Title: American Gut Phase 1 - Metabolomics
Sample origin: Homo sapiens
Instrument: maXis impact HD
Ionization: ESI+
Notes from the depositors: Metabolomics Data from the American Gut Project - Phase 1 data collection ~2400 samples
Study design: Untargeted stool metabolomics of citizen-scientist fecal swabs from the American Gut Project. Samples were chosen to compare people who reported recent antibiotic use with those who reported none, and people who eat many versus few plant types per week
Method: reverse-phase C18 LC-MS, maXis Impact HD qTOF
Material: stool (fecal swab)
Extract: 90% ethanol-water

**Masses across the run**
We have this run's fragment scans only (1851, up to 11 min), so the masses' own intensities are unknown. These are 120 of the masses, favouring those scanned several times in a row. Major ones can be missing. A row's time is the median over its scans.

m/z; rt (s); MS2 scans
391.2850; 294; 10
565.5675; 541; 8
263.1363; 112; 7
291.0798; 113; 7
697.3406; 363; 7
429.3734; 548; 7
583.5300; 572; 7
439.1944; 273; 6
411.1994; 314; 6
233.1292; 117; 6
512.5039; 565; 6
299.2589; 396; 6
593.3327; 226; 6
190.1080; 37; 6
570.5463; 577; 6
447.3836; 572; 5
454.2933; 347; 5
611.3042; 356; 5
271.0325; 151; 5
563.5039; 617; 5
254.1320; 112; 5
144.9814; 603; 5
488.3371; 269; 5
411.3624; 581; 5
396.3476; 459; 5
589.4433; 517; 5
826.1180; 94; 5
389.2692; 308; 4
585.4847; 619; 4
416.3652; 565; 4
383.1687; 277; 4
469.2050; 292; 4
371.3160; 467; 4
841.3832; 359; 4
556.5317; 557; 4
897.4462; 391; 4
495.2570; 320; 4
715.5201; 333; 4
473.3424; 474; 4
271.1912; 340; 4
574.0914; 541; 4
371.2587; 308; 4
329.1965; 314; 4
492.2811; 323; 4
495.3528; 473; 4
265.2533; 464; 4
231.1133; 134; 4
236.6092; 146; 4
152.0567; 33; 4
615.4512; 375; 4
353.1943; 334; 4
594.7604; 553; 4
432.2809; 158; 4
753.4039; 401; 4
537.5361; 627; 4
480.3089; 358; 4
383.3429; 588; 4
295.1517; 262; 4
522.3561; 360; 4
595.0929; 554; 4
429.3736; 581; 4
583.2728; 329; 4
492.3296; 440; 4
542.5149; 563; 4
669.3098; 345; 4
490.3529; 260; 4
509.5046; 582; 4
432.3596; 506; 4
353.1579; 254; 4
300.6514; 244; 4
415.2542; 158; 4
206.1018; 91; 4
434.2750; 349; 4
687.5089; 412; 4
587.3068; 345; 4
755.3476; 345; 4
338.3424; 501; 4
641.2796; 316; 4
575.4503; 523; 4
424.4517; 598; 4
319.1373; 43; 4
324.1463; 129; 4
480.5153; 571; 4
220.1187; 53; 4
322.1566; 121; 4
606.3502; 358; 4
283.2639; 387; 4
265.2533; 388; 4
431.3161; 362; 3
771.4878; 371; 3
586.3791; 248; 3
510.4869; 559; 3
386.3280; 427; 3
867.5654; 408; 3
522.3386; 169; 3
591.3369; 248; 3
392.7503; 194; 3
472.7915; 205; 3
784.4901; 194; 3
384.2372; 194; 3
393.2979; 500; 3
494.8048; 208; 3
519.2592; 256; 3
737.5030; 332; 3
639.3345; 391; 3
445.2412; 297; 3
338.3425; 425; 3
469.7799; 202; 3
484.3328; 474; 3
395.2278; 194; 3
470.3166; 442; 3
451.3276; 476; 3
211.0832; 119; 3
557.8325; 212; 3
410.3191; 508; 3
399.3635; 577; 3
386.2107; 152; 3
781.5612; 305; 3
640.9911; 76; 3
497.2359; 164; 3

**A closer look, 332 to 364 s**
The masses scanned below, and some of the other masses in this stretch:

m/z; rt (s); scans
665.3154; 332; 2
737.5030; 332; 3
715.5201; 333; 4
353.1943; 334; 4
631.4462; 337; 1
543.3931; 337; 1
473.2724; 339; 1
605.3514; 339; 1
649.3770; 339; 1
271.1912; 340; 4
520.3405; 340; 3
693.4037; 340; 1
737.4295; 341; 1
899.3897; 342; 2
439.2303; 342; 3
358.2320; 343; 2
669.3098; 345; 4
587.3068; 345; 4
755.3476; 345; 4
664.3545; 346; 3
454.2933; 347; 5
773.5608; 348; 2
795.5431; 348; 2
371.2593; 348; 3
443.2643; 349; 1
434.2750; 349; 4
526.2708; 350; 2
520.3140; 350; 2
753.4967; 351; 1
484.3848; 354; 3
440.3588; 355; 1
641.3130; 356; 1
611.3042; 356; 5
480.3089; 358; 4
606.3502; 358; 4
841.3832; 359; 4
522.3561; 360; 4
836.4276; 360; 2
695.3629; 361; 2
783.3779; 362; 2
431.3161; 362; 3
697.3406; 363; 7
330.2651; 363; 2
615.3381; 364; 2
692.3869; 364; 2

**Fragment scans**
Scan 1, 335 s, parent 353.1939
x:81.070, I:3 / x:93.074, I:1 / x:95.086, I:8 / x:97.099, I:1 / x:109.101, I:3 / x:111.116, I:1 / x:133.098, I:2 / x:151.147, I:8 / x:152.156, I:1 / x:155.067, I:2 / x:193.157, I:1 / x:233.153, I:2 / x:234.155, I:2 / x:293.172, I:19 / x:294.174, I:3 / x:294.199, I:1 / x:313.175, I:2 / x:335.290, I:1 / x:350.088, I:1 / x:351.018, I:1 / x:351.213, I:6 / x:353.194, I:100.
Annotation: Likely formula C17H30O6 ([M+Na]+, ion C17H30NaO6+). (p = 0.94).
Peak assignments:
81.070: C6H9+
95.086: C7H11+
109.101: C8H13+
193.157: C11H22NaO+ loss of C6H8O5
233.153: C15H21O2+
293.172: C15H26NaO4+ loss of C2H4O2
353.194: precursor
Structure candidates for C17H30O6 [M+Na]+, most likely first:
(3,7-diacetyloxy-2,8-dimethylnonan-5-yl) acetate, CC(=O)OC(CC(OC(C)=O)C(C)C)CC(OC(C)=O)C(C)C 0.11
2,2-bis(acetyloxymethyl)nonyl acetate, CCCCCCCC(COC(C)=O)(COC(C)=O)COC(C)=O 0.11
not listed 0.78

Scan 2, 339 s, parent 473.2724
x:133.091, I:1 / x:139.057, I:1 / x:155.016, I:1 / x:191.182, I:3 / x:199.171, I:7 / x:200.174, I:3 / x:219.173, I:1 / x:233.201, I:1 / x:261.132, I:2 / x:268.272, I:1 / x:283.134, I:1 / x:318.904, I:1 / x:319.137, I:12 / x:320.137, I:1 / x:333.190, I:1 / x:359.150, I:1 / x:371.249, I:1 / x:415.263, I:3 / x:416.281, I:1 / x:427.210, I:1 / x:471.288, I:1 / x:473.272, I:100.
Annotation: Ion formula C22H42NaO9+; adduct and structure open. A better scan would help confirm this.

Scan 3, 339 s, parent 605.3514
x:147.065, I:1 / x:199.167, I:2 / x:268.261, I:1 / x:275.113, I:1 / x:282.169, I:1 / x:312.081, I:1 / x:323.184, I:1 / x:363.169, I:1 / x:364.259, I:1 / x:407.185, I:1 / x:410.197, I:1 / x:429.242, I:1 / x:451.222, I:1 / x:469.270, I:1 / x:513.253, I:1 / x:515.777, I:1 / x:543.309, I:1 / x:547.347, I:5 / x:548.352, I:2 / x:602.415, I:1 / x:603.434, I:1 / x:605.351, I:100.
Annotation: Ion formula C28H54NaO12+; adduct and structure open. A better scan would help confirm this.

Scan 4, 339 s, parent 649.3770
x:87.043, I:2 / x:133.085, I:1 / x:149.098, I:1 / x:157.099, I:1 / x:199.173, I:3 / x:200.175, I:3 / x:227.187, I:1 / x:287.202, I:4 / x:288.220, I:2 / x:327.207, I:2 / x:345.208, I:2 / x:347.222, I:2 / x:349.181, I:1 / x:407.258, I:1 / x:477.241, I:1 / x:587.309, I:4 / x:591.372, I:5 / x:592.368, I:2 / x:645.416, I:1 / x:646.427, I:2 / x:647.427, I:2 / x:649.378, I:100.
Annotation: Best ion formula, uncertain: C30H58NaO13+. A better scan would help confirm this.

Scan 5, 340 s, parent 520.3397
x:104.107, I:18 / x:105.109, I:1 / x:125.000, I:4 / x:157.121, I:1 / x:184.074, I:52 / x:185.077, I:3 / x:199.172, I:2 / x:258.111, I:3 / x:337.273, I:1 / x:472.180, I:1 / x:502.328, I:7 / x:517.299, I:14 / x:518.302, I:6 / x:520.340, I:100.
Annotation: [M+H]+ of LPC 18:2, C26H50NO7P (rule-based lipid annotation). Double-bond position and branching are not determined.
Peak assignments:
104.107: C5H14NO+
125.000: C2H6O4P+
184.074: C5H15NO4P+
258.111: C8H21NO6P+
502.328: C26H49NO6P+ loss of H2O
520.340: precursor

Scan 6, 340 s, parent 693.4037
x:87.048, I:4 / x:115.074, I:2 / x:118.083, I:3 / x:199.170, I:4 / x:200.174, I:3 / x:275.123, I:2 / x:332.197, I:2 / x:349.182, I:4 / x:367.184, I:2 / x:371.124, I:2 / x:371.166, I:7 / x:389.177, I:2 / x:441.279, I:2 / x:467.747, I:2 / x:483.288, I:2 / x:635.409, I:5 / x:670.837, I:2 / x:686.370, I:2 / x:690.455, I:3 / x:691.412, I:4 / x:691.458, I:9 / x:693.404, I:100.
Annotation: Best ion formula, uncertain: C32H62NaO14+. Another ion of the same compound would help confirm this.

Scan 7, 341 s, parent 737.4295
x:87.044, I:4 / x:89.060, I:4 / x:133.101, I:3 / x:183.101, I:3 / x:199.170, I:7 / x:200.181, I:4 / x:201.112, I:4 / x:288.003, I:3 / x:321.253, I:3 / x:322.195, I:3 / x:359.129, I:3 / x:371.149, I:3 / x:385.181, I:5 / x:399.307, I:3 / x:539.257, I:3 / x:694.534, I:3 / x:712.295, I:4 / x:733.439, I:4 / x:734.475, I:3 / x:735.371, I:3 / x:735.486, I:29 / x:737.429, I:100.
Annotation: Ion formula C34H66NaO15+; adduct and structure open. Another ion of the same compound would help confirm this.

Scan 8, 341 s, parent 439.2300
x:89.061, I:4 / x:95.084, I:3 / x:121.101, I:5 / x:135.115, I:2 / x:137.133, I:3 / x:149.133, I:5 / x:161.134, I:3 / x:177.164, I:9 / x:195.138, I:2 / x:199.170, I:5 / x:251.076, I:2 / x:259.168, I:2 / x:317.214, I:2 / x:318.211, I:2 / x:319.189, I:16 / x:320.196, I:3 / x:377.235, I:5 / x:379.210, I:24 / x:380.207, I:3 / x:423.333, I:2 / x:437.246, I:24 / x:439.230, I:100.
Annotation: Likely formula C21H36O8 ([M+Na]+, ion C21H36NaO8+). (p = 0.94). Likely class: Carboxylic acids and derivatives.
Peak assignments:
89.061: C4H9O2+
121.101: C9H13+
137.133: C10H17+
149.133: C11H17+
177.164: C13H21+
195.138: C12H19O2+
199.170: C12H23O2+
251.076: C9H15O8+ loss of C12H21Na
379.210: C19H32NaO6+ loss of C2H4O2
439.230: precursor

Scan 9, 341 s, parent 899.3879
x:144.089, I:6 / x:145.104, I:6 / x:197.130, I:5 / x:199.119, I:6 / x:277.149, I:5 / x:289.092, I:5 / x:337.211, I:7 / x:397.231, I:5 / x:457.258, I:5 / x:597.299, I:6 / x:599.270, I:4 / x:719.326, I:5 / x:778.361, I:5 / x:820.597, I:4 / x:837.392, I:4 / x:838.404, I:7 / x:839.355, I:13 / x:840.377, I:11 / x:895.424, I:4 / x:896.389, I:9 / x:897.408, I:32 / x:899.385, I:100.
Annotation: Best ion formula, uncertain: C41H64NaO20+. A better scan would help confirm this.

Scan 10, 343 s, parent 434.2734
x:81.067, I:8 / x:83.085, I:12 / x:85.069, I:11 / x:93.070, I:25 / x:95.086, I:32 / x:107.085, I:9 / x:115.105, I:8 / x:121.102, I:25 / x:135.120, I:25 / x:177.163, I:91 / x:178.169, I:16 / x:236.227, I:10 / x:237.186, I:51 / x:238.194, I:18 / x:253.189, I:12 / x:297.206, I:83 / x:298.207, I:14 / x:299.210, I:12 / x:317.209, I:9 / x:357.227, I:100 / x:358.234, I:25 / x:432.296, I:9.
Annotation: Likely formula C21H36O8 ([M+NH4]+, ion C21H40NO8+). (p = 0.95). Likely class: Carboxylic acids and derivatives.
Peak assignments:
83.085: C6H11+
93.070: C7H9+
95.086: C7H11+
107.085: C8H11+
121.102: C9H13+
237.186: C15H25O2+ loss of C6H15NO6
297.206: C17H29O4+ loss of C4H11NO4
357.227: C19H33O6+ loss of C2H7NO2
Structure candidates for C21H36O8 [M+NH4]+, most likely first:
[7-acetyloxy-4,4-bis(3-acetyloxypropyl)heptyl] acetate, CC(=O)OCCCC(CCCOC(C)=O)(CCCOC(C)=O)CCCOC(C)=O 0.07
[(2S,3S,4R)-2,3,4-triacetyloxytridecyl] acetate, CCCCCCCCCC(OC(C)=O)C(OC(C)=O)C(COC(C)=O)OC(C)=O 0.05
not listed 0.88

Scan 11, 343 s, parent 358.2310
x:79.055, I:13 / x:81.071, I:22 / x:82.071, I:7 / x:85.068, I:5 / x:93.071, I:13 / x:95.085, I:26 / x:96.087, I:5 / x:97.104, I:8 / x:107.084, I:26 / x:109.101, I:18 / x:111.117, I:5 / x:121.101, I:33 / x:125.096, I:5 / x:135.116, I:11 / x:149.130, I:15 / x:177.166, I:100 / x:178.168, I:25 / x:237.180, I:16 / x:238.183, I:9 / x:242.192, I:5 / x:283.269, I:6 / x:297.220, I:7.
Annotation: Best ion formula, uncertain: C21H32N3S+. A better scan would help confirm this.

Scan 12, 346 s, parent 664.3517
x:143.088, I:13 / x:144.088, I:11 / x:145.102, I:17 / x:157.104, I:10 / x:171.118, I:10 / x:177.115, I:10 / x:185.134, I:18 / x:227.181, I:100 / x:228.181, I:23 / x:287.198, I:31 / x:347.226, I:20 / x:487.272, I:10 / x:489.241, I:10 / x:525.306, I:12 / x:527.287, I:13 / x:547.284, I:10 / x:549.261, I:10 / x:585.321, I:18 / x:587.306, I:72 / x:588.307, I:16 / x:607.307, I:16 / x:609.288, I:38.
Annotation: Best ion formula, uncertain: C31H54NO14+. Another ion of the same compound would help confirm this. (p = 0.67).
Peak assignments:
145.102: C11H13+
171.118: C13H15+
177.115: C11H15NO+•
227.181: C17H23+
347.226: C24H29NO+•
525.306: C28H45O9+ loss of C3H9NO5
527.287: C27H43O10+ loss of C4H11NO4
587.306: C29H47O12+ loss of C2H7NO2

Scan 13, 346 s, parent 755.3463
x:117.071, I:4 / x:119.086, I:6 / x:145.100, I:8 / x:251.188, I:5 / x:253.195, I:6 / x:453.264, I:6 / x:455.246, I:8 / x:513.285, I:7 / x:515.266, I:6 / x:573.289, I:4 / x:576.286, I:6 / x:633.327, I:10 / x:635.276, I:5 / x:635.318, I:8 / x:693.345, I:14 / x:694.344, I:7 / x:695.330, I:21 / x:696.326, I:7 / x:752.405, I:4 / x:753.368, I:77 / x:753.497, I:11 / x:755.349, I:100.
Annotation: Best ion formula, uncertain: C35H56NaO16+. Another ion of the same compound would help confirm this.

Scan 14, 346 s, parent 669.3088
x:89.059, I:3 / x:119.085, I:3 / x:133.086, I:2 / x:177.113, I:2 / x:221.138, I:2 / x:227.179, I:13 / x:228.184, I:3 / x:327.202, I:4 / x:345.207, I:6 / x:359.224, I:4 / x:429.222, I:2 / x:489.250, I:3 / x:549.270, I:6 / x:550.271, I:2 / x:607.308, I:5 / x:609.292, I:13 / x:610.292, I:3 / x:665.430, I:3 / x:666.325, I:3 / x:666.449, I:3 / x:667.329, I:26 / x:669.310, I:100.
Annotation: Best ion formula, uncertain: C31H50NaO14+. (p = 0.71).
Peak assignments:
89.059: C4H9O2+
119.085: C9H11+
177.113: C8H17O4+
221.138: C10H21O5+
227.179: C17H23+
327.202: C14H31O8+
345.207: C21H29O4+
359.224: C22H31O4+
549.270: C29H41O10+
607.308: C30H48NaO11+ loss of CH2O3
609.292: C31H45O12+
669.310: precursor

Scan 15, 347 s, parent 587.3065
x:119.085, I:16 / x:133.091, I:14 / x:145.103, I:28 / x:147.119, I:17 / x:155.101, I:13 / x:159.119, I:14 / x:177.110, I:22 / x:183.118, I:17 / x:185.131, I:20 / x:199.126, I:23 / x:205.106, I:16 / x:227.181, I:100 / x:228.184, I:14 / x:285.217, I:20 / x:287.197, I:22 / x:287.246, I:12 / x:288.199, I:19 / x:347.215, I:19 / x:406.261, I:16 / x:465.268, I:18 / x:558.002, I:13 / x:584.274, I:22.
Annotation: Best ion formula, uncertain: C29H47O12+. A better scan would help confirm this. Much of the strong signal is not assigned to this ion.

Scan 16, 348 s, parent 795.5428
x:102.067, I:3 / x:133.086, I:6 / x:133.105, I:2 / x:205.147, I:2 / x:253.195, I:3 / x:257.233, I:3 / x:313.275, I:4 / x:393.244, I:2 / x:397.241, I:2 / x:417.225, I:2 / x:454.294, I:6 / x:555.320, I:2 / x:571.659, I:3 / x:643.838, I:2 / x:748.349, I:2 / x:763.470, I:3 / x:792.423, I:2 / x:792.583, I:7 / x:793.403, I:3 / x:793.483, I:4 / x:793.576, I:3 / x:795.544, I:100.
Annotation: Best ion formula, uncertain: C39H80NaO14+. Another ion of the same compound would help confirm this.

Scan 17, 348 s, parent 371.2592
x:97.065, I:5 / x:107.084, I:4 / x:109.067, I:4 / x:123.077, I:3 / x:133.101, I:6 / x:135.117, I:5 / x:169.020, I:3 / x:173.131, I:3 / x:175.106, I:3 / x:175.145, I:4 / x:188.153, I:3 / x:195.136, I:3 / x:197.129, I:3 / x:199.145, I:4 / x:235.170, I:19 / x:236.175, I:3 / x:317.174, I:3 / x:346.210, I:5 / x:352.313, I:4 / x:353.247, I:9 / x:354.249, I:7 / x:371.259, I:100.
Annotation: Ion formula C24H35O3+; adduct and structure open.

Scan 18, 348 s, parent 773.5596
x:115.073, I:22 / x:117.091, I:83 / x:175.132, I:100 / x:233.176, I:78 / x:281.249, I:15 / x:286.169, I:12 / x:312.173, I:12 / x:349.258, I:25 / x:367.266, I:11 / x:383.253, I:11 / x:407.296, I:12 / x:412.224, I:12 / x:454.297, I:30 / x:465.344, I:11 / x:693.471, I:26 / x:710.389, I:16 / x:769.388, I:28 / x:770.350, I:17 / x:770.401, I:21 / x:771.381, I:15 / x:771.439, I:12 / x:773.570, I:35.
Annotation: [M+H]+ of C39H80O14; best candidate, uncertain: CC(O)COC(C)COC(C)COC(C)COC(C)COC(C)COC(C)COC(C)COC(C)COC(C)COC(C)COC(C)COC(C)CO. A better scan would help confirm this. (p = 0.66).
Peak assignments:
117.091: C6H13O2+
175.132: C9H19O3+
233.176: C12H25O4+
312.173: C20H24O3+•
349.258: C18H37O6+
407.296: C28H39O2+
465.344: C24H49O8+
773.570: precursor
Structure candidates for C39H80O14 [M+H]+, most likely first:
CC(O)COC(C)COC(C)COC(C)COC(C)COC(C)COC(C)COC(C)COC(C)COC(C)COC(C)COC(C)COC(C)CO 0.66
not listed 0.34

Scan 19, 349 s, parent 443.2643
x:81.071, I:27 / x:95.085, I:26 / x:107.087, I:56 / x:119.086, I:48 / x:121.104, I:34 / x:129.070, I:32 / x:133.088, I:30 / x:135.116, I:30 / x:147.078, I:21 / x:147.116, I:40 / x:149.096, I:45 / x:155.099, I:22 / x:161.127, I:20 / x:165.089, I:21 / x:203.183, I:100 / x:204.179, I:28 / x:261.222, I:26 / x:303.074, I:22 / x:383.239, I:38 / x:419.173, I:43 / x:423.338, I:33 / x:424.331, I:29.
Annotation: Best ion formula, uncertain: C23H39O8+.

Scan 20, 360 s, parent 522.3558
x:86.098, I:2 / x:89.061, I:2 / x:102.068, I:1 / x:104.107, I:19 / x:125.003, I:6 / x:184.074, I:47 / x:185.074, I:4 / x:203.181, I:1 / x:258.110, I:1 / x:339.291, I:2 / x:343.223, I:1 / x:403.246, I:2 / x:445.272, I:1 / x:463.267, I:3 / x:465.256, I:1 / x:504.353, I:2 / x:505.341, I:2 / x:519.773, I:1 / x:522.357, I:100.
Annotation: Level 3: LPC 18:1 | C26H52NO7P | [M+H]+.
Peak assignments:
104.107: C5H14NO+
184.074: C5H15NO4P+
339.291: C21H39O3+ loss of C5H14NO4P
522.357: precursor

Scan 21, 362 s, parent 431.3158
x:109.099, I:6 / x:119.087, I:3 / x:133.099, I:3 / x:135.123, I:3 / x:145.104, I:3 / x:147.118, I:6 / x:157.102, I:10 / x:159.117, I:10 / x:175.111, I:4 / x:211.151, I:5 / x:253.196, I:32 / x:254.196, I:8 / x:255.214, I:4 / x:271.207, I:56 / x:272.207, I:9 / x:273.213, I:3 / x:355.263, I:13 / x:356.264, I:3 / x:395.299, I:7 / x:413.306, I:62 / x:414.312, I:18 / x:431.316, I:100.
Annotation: Likely formula C27H42O4 ([M+H]+, ion C27H43O4+). (p = 0.95). Likely class: Steroids and steroid derivatives.
Peak assignments:
157.102: C12H13+
159.117: C12H15+
253.196: C19H25+ loss of C8H18O4
271.207: C19H27O+ loss of C8H16O3
355.263: C24H35O2+ loss of C3H8O2
413.306: C27H41O3+ loss of H2O

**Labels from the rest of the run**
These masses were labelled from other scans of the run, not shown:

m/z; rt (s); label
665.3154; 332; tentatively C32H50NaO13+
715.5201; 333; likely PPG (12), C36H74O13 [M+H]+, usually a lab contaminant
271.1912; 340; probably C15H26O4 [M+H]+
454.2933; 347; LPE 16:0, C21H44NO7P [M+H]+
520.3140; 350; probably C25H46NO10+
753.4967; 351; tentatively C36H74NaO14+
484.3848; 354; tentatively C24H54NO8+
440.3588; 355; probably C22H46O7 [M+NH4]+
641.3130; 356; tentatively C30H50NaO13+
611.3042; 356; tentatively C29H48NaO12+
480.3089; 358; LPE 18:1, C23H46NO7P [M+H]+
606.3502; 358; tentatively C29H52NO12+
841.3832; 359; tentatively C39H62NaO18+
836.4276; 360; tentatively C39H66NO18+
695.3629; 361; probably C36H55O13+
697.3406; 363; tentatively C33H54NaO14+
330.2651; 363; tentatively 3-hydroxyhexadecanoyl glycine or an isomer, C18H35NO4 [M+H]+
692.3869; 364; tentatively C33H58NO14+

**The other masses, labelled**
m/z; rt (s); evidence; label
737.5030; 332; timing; probably [M+Na]+ of the molecule that gives 715.5201 (likely PPG (12)), usually a lab contaminant
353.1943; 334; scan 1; probably C17H30O6 [M+Na]+
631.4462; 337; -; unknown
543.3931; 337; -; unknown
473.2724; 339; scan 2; probably C22H42NaO9+
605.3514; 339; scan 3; probably C28H54NaO12+
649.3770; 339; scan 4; tentatively C30H58NaO13+
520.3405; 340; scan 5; LPC 18:2, C26H50NO7P [M+H]+
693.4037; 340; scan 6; tentatively C32H62NaO14+
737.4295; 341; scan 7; probably C34H66NaO15+
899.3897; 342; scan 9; tentatively C41H64NaO20+
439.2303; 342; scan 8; probably C21H36O8 [M+Na]+
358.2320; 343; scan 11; tentatively C21H32N3S+
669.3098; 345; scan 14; tentatively C31H50NaO14+
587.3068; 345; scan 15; tentatively C29H47O12+ (the spectrum may be mixed)
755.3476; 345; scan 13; tentatively C35H56NaO16+
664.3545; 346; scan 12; tentatively C31H54NO14+
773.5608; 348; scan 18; tentatively CC(O)COC(C)COC(C)COC(C)COC(C)COC(C)COC(C)COC(C)COC(C)COC(C)COC(C)COC(C)COC(C)CO, C39H80O14 [M+H]+, usually a lab contaminant
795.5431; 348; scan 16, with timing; probably [M+Na]+ of the molecule that gives 773.5608 (C39H80O14), usually a lab contaminant
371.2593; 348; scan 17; probably C24H35O3+
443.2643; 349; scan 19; tentatively C23H39O8+
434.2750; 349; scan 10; probably C21H36O8 [M+NH4]+
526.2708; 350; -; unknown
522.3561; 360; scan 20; LPC 18:1, C26H52NO7P [M+H]+
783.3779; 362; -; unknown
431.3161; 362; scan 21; probably C27H42O4 [M+H]+
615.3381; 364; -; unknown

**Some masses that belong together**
- At 333 s, 2 masses probably come from one molecule, likely PPG (12) (C36H74O13), usually a lab contaminant: 715.5201 [M+H]+ and 737.5030 [M+Na]+.
- At 348 s, 2 masses probably come from one molecule, tentatively CC(O)COC(C)COC(C)COC(C)COC(C)COC(C)COC(C)COC(C)COC(C)COC(C)COC(C)COC(C)COC(C)CO (C39H80O14), usually a lab contaminant: 773.5608 [M+H]+ and 795.5431 [M+Na]+.